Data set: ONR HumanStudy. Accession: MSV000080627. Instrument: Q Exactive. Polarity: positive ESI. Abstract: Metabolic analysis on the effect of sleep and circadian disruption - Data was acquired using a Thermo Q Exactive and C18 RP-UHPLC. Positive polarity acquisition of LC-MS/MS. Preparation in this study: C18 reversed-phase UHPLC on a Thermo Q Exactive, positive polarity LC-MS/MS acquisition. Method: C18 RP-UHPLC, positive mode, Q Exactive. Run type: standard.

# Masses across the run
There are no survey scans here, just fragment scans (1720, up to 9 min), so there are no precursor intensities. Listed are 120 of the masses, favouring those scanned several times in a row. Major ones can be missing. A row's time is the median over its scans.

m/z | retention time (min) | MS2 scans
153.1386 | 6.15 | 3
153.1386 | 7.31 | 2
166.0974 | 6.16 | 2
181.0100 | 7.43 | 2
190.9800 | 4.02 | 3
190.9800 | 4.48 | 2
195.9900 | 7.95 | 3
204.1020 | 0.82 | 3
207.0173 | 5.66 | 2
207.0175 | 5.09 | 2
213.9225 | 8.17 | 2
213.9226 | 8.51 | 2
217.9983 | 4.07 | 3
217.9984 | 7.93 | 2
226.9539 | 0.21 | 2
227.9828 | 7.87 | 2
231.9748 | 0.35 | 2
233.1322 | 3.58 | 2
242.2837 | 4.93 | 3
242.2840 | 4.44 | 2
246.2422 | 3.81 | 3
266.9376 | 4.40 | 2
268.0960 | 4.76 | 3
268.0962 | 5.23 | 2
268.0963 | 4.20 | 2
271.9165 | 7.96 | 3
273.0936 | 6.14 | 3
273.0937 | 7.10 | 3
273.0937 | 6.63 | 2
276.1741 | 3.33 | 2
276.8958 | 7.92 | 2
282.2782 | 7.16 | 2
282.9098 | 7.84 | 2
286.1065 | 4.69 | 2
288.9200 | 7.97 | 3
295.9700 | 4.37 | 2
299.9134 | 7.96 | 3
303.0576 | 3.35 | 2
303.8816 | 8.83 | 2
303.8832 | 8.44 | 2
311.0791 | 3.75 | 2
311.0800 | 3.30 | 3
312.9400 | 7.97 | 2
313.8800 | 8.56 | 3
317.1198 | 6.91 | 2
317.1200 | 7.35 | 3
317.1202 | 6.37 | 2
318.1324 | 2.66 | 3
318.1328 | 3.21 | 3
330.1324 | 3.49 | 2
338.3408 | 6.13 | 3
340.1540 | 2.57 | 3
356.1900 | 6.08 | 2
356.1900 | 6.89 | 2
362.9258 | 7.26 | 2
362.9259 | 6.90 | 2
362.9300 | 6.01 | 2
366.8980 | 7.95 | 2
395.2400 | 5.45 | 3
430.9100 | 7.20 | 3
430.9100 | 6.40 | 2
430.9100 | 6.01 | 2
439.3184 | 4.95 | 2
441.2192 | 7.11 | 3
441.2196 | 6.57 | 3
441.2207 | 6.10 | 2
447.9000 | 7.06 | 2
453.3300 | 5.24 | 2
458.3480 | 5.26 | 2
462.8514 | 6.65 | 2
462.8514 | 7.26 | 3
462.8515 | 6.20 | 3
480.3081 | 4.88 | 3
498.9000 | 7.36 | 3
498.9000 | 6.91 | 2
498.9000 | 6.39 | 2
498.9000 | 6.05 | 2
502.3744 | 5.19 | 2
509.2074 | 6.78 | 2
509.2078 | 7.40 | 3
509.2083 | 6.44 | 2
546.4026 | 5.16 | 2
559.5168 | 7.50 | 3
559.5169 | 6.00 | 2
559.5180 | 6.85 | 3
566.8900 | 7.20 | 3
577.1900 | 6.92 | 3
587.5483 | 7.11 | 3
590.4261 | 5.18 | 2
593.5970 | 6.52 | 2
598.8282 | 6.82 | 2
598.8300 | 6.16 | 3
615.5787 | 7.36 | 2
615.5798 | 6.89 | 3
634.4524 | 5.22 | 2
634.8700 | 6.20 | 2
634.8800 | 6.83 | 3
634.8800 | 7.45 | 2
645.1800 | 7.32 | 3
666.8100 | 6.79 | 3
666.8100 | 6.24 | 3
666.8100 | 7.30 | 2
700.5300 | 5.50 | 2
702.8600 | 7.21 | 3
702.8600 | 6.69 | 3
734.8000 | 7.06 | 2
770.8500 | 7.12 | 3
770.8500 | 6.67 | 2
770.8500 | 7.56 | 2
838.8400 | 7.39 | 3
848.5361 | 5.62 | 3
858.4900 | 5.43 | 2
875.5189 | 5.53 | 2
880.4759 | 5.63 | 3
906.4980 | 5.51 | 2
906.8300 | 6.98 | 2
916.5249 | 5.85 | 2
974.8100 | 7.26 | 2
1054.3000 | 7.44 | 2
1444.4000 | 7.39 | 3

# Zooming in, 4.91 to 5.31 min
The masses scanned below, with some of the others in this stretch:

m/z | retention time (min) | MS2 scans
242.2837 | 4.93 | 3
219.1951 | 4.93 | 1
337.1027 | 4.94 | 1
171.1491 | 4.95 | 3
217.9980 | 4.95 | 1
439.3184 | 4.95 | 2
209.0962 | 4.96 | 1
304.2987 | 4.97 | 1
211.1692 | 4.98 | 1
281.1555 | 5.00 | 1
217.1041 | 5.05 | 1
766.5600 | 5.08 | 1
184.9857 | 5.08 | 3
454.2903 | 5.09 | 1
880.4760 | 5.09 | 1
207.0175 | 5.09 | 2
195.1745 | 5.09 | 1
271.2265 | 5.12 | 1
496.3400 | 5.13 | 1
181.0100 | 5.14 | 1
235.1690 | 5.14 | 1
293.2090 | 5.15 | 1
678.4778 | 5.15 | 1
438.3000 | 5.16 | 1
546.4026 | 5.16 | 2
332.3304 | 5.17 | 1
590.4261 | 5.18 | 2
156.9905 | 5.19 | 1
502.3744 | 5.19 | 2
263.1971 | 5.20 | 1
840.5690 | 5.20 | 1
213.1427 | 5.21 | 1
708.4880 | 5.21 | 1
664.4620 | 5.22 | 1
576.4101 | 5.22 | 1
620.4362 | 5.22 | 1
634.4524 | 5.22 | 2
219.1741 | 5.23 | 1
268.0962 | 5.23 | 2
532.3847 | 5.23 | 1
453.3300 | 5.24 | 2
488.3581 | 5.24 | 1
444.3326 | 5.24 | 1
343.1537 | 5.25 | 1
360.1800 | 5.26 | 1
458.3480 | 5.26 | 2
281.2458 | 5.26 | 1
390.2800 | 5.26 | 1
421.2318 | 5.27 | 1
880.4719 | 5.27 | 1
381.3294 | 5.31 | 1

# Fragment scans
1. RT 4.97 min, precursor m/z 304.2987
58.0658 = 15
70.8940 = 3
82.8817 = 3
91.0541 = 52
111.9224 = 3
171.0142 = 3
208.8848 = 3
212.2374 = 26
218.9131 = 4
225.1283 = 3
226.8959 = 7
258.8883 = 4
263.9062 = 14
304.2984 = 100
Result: Benzododecinium, CCCCCCCCCCCC[N+](C)(C)Cc1ccccc1 or a close isomer (C21H38N, [M]+). Estimated probability 0.92. Class: Benzene and substituted derivatives. A better scan would help confirm this.
Peak assignments: 304.2984 C21H38N+ (precursor); 212.2374 C14H30N+ (loss of C7H8); 91.0541 C7H7+; 58.0658 C3H8N+

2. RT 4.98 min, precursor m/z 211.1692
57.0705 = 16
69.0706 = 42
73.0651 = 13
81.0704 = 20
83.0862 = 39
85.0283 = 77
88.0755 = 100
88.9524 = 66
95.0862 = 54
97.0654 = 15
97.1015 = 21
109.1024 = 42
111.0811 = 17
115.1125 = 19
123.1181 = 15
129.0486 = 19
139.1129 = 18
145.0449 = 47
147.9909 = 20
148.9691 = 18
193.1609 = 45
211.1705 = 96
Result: Ion formula C13H23O2+; adduct and structure open. A better scan would help confirm this.

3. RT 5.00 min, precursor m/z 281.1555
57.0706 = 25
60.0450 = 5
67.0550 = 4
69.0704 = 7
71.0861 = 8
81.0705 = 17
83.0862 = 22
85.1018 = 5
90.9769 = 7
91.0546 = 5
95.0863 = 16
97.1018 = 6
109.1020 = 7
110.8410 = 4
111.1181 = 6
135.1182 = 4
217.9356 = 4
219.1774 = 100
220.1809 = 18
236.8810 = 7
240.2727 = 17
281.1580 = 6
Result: Formula: undetermined. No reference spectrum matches.

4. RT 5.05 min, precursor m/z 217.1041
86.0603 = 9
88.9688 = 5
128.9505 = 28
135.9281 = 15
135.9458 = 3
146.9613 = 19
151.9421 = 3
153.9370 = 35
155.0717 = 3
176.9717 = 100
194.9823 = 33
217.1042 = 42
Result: Reads as inorganic or metal-containing ion. Estimated probability 0.80.

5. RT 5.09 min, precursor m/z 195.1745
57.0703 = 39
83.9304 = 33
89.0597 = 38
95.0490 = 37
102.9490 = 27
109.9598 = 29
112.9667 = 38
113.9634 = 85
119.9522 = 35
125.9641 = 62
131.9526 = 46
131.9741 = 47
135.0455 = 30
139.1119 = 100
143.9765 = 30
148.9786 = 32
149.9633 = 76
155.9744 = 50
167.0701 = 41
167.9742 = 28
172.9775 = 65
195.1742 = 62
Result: Mass differences fit C4H8 to 139.1119. Formula: undetermined. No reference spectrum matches.

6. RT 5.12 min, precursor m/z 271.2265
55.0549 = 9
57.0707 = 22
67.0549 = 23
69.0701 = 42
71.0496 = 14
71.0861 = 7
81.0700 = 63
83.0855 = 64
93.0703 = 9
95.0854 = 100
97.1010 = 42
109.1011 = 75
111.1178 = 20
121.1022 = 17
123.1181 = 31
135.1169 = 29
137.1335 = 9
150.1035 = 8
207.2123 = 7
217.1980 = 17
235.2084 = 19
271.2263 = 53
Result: Likely formula C16H30O3 ([M+H]+, ion C16H31O3+). Estimated probability 0.81.
Peak assignments: 271.2263 C16H31O3+ (precursor); 135.1169 C10H15+; 109.1011 C8H13+; 97.1010 C7H13+; 95.0854 C7H11+; 93.0703 C7H9+; 83.0855 C6H11+; 81.0700 C6H9+; 71.0861 C5H11+; 71.0496 C4H7O+; 69.0701 C5H9+; 67.0549 C5H7+; 57.0707 C4H9+; 55.0549 C4H7+

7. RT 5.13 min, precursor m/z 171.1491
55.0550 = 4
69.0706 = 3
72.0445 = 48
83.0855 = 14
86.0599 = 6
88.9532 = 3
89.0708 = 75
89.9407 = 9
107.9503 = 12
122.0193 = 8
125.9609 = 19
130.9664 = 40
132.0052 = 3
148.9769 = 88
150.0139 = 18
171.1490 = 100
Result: Ion formula probably C9H19N2O+.

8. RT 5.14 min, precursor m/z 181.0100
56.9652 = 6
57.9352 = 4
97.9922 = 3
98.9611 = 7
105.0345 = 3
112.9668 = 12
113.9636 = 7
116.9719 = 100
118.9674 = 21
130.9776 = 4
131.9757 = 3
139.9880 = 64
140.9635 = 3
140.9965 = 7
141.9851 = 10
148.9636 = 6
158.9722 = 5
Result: Reads as inorganic or metal-containing ion. Estimated probability 0.80.

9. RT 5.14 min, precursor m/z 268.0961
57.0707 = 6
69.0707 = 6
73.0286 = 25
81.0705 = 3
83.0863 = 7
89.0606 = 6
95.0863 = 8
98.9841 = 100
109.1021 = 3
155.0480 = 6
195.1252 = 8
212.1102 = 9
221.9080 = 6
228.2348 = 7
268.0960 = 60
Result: Ion formula probably C16H14NO3+. The call may need more than this one scan. Some main peaks are unassigned, so the spectrum may be mixed.

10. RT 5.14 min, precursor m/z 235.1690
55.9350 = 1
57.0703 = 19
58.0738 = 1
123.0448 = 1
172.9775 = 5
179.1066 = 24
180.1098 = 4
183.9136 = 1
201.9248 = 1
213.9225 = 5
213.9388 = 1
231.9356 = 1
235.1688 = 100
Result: Likely 3,5-Ditert-butyl-4-hydroxybenzaldehyde, CC(C)(C)c1cc(C=O)cc(C(C)(C)C)c1O (C15H22O2, [M+H]+). Estimated probability 0.82.
Ranked candidates for C15H22O2 [M+H]+: 3,5-Ditert-butyl-4-hydroxybenzaldehyde, CC(C)(C)c1cc(C=O)cc(C(C)(C)C)c1O (82%); 3,5-Di-tert-butylsalicylaldehyde, CC(C)(C)c1cc(C=O)c(O)c(C(C)(C)C)c1 (8%); none of these (10%)
Peak assignments: 235.1688 C15H23O2+ (precursor); 179.1066 C11H15O2+ (piece *c1cc(C=O)cc(C(C)(C)C)c1O); 123.0448 C7H7O2+; 57.0703 C4H9+ (piece *C(C)(C)C)

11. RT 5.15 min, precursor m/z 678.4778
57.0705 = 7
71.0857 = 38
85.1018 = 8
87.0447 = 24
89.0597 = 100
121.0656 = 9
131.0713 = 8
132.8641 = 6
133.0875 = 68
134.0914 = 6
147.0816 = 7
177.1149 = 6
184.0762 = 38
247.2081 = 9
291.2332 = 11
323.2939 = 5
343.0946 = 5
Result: Formula: undetermined. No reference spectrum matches.

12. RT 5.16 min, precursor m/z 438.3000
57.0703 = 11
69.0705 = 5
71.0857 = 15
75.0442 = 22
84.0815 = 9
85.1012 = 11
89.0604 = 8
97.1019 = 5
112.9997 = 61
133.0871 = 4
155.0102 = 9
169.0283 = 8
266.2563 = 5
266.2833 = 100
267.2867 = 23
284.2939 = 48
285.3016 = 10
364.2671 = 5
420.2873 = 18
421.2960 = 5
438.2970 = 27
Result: Formula: undetermined. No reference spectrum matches.

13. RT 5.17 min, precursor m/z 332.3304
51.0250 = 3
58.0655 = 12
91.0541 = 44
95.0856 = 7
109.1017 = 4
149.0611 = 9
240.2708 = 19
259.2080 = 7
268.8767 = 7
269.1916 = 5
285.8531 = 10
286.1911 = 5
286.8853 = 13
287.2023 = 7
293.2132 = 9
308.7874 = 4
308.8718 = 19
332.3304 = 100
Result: Ion formula C23H42N+; adduct and structure open. A better scan would help confirm this.

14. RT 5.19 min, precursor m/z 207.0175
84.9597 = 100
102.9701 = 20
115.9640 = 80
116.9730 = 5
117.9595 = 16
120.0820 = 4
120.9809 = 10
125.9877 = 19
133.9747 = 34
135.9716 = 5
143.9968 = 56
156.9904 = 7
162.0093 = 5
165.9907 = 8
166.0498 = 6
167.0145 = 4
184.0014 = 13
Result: Reads as inorganic or metal-containing ion. Estimated probability 0.80.

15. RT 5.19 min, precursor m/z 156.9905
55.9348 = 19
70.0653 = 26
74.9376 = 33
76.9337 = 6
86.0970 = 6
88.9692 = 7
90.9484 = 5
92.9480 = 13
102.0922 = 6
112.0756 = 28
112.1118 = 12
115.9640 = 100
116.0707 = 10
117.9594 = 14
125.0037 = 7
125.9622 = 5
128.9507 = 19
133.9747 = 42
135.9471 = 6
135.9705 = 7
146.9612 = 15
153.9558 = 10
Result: Reads as inorganic or metal-containing ion. A better scan would help confirm this. Estimated probability 0.78.

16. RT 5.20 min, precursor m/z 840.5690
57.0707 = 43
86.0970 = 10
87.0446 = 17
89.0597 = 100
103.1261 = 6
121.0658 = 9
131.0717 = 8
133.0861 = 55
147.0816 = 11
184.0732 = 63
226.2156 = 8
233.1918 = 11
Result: Formula: undetermined. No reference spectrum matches.

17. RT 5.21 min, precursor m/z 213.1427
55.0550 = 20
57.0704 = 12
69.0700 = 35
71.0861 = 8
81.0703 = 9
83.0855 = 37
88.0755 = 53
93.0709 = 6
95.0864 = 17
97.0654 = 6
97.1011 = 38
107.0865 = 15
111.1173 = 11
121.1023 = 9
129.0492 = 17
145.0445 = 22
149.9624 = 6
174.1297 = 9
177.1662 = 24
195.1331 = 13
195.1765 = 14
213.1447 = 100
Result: Mass differences fit H2O to 195.1331, HCl to 177.1662. Formula: undetermined. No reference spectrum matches.

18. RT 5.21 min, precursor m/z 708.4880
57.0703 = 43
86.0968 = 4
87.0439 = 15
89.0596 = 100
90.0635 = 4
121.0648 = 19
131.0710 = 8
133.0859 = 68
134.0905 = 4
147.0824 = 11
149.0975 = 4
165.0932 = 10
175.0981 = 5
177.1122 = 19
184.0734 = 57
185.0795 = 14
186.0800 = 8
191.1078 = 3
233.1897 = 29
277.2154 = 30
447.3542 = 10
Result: Formula: undetermined. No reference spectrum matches.

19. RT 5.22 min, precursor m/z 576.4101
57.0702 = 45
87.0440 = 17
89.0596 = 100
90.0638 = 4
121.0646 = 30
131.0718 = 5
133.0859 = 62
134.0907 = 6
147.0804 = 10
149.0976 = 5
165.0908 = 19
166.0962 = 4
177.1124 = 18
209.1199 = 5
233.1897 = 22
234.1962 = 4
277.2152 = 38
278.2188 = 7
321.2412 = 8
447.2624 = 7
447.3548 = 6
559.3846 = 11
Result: Tentatively Anapoe-X-114, CC(C)(C)CC(C)(C)c1ccc(OCCOCCOCCOCCOCCOCCOCCOCCO)cc1 (C30H54O9, [M+NH4]+). Estimated probability 0.53.
Ranked candidates for C30H54O9 [M+NH4]+: Anapoe-X-114, CC(C)(C)CC(C)(C)c1ccc(OCCOCCOCCOCCOCCOCCOCCOCCO)cc1 (53%); CCCCCCCCc1ccc(OCCOCCOCCOCCOCCOCCOCCOCCO)cc1 (11%); none of these (36%)
Peak assignments: 559.3846 C30H55O9+ (loss of NH3); 277.2152 C18H29O2+; 233.1897 C16H25O+; 177.1124 C8H17O4+; 165.0908 C10H13O2+; 147.0804 C10H11O+; 133.0859 C6H13O3+; 121.0646 C8H9O+; 89.0596 C4H9O2+; 87.0440 C4H7O2+; 57.0702 C4H9+

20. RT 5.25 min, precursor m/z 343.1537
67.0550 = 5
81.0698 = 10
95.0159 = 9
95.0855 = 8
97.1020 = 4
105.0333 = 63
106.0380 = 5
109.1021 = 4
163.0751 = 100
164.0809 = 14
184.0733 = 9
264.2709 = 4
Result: Tentatively Di(propylene glycol) dibenzoate, CC(COCC(C)OC(=O)c1ccccc1)OC(=O)c1ccccc1 (C20H22O5, [M+H]+). Estimated probability 0.59. Class: Benzene and substituted derivatives.
Ranked candidates for C20H22O5 [M+H]+: Di(propylene glycol) dibenzoate, CC(COCC(C)OC(=O)c1ccccc1)OC(=O)c1ccccc1 (59%); 2-(2-benzoyloxypropoxy)propyl benzoate, CC(COC(=O)c1ccccc1)OCC(C)OC(=O)c1ccccc1 (11%); 3-(3-benzoyloxypropoxy)propyl benzoate, O=C(OCCCOCCCOC(=O)c1ccccc1)c1ccccc1 (10%); 2-(1-benzoyloxypropan-2-yloxy)propyl benzoate, CC(COC(=O)c1ccccc1)OC(C)COC(=O)c1ccccc1 (9%); none of these (11%)
Peak assignments: 163.0751 C10H11O2+; 105.0333 C7H5O+; 97.1020 C7H13+; 95.0855 C7H11+; 81.0698 C6H9+; 67.0550 C5H7+

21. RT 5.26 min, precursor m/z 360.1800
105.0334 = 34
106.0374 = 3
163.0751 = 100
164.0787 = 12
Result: Comes out with scan 20, and the two masses fit one molecule, C20H22O5, as [M+H]+ there and [M+NH4]+ here. Tentatively Di(propylene glycol) dibenzoate, CC(COCC(C)OC(=O)c1ccccc1)OC(=O)c1ccccc1 (C20H22O5, [M+NH4]+). Estimated probability 0.63. Class: Benzene and substituted derivatives.
Ranked candidates for C20H22O5 [M+NH4]+: Di(propylene glycol) dibenzoate, CC(COCC(C)OC(=O)c1ccccc1)OC(=O)c1ccccc1 (63%); 2-(2-benzoyloxypropoxy)propyl benzoate, CC(COC(=O)c1ccccc1)OCC(C)OC(=O)c1ccccc1 (14%); 2-(1-benzoyloxypropan-2-yloxy)propyl benzoate, CC(COC(=O)c1ccccc1)OC(C)COC(=O)c1ccccc1 (6%); 3-(3-benzoyloxypropoxy)propyl benzoate, O=C(OCCCOCCCOC(=O)c1ccccc1)c1ccccc1 (4%); none of these (13%)
Peak assignments: 163.0751 C10H11O2+; 105.0334 C7H5O+

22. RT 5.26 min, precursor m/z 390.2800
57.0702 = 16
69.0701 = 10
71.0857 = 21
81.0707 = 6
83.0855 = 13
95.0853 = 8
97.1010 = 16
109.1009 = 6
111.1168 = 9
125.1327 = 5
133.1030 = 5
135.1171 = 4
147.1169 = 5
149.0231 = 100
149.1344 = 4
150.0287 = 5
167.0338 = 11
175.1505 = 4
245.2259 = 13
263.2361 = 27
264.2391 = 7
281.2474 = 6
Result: Formula: undetermined. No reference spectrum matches.

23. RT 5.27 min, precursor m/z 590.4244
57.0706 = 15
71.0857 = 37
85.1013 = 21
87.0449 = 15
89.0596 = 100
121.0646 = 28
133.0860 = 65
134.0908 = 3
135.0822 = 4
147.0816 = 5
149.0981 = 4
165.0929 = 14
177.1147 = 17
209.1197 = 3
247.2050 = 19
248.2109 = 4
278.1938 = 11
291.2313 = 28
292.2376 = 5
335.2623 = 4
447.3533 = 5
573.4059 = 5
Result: Tentatively CCCCCCCCCc1ccc(OCCOCCOCCOCCOCCOCCOCCOCCO)cc1 or a related isomer (C31H56O9, [M+NH4]+). Estimated probability 0.53. Class: Phenol ethers.
Ranked candidates for C31H56O9 [M+NH4]+: CCCCCCCCCc1ccc(OCCOCCOCCOCCOCCOCCOCCOCCO)cc1 (42%); CCCCCCC(C)(C)c1ccc(OCCOCCOCCOCCOCCOCCOCCOCCO)cc1 (7%); CCC(C)CCC(CC)c1ccc(OCCOCCOCCOCCOCCOCCOCCOCCO)cc1 (3%); none of these (48%)
Peak assignments: 291.2313 C19H31O2+; 247.2050 C17H27O+; 121.0646 C8H9O+; 87.0449 C4H7O2+; 85.1013 C6H13+; 71.0857 C5H11+; 57.0706 C4H9+

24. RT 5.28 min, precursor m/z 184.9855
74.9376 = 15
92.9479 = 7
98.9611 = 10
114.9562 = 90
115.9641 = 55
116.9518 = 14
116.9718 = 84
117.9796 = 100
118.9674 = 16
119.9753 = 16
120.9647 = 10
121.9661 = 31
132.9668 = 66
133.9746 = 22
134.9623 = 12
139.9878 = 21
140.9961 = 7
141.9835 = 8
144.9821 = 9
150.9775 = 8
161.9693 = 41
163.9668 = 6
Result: Reads as inorganic or metal-containing ion. Estimated probability 0.80.

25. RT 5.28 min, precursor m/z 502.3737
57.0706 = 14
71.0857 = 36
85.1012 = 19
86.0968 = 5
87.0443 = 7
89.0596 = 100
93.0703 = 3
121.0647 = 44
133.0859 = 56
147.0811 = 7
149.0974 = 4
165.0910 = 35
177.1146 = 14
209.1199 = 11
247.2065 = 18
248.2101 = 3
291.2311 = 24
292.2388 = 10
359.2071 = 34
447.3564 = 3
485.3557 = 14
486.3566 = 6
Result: Likely formula C27H48O7 ([M+NH4]+, ion C27H52NO7+). Estimated probability 0.95. Class: Benzene and substituted derivatives.
Ranked candidates for C27H48O7 [M+NH4]+: CCCCCCC(C)(C)c1ccc(OCCOCCOCCOCCOCCOCCO)cc1 (21%); CCCCCCCCCc1ccc(OCCOCCOCCOCCOCCOCCO)cc1 (14%); none of these (65%)
Peak assignments: 359.2071 C18H31O7+; 209.1199 C15H15N+•; 165.0910 C10H13O2+; 147.0811 C10H11O+; 121.0647 C8H9O+; 87.0443 C4H7O2+; 85.1012 C6H13+; 71.0857 C5H11+; 57.0706 C4H9+

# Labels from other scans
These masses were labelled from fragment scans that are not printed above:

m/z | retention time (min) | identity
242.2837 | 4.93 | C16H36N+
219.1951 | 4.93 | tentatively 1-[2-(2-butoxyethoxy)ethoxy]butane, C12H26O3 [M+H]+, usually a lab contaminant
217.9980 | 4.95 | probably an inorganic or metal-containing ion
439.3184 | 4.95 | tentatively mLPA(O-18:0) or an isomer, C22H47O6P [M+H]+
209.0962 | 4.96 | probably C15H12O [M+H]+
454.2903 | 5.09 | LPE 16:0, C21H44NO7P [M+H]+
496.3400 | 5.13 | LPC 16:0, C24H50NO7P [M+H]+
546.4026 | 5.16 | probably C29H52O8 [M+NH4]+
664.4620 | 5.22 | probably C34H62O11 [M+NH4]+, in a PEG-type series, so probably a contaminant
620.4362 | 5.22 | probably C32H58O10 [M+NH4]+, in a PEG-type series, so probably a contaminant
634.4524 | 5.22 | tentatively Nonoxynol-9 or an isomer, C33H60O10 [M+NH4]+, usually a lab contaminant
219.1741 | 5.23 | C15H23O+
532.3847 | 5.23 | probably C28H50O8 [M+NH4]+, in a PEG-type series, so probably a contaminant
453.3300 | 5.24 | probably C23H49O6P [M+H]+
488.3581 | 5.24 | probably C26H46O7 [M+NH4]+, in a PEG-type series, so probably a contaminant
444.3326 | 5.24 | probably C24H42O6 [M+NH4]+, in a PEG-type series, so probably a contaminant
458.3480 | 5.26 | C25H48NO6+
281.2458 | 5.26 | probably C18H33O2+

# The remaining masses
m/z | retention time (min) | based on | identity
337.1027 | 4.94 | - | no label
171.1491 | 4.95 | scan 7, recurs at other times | tentatively C9H19N2O+ (perhaps background, or a peak's tail)
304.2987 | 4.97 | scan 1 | likely Benzododecinium or an isomer, C21H38N [M]+, usually a lab contaminant
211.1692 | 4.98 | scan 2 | probably C13H23O2+
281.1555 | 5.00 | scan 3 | no label
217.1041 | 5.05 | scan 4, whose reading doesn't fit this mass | no label
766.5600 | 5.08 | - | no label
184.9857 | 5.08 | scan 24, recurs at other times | probably an inorganic or metal-containing ion (perhaps background, or a peak's tail)
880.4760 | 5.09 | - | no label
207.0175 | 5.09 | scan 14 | probably an inorganic or metal-containing ion
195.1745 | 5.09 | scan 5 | no label
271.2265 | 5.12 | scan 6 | probably C16H30O3 [M+H]+
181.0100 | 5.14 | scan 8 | probably an inorganic or metal-containing ion
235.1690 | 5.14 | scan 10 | likely 3,5-Ditert-butyl-4-hydroxybenzaldehyde, C15H22O2 [M+H]+, usually a lab contaminant
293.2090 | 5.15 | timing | probably [M+Na]+ of the molecule that gives 271.2265 (C16H30O3)
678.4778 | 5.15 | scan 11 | no label
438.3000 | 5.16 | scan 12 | no label
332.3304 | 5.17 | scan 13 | probably C23H42N+
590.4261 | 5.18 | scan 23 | tentatively CCCCCCCCCc1ccc(OCCOCCOCCOCCOCCOCCOCCOCCO)cc1 or an isomer, C31H56O9 [M+NH4]+, usually a lab contaminant
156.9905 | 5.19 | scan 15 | probably an inorganic or metal-containing ion
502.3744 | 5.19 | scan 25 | probably C27H48O7 [M+NH4]+
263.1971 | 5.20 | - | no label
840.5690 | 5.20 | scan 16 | no label
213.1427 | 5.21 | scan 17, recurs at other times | no label (perhaps background, or a peak's tail)
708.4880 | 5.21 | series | likely an ethoxylated polymer, one of a series with steps of C2H4O
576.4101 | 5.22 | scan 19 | tentatively Anapoe-X-114, C30H54O9 [M+NH4]+, usually a lab contaminant
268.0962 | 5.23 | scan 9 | tentatively C16H14NO3+ (the spectrum may be mixed)
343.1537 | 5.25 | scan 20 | tentatively Di(propylene glycol) dibenzoate, C20H22O5 [M+H]+, usually a lab contaminant
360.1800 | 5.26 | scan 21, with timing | probably [M+NH4]+ of the molecule that gives 343.1537 (tentatively Di(propylene glycol) dibenzoate), usually a lab contaminant
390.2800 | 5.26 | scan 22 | no label
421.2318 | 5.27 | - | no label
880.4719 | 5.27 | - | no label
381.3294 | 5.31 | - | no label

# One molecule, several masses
- At 5.12 min, 2 masses probably come from one molecule, C16H30O3: 271.2265 [M+H]+ and 293.2090 [M+Na]+.
- At 5.25 min, 2 masses probably come from one molecule, tentatively Di(propylene glycol) dibenzoate (C20H22O5), usually a lab contaminant: 343.1537 [M+H]+ and 360.1800 [M+NH4]+.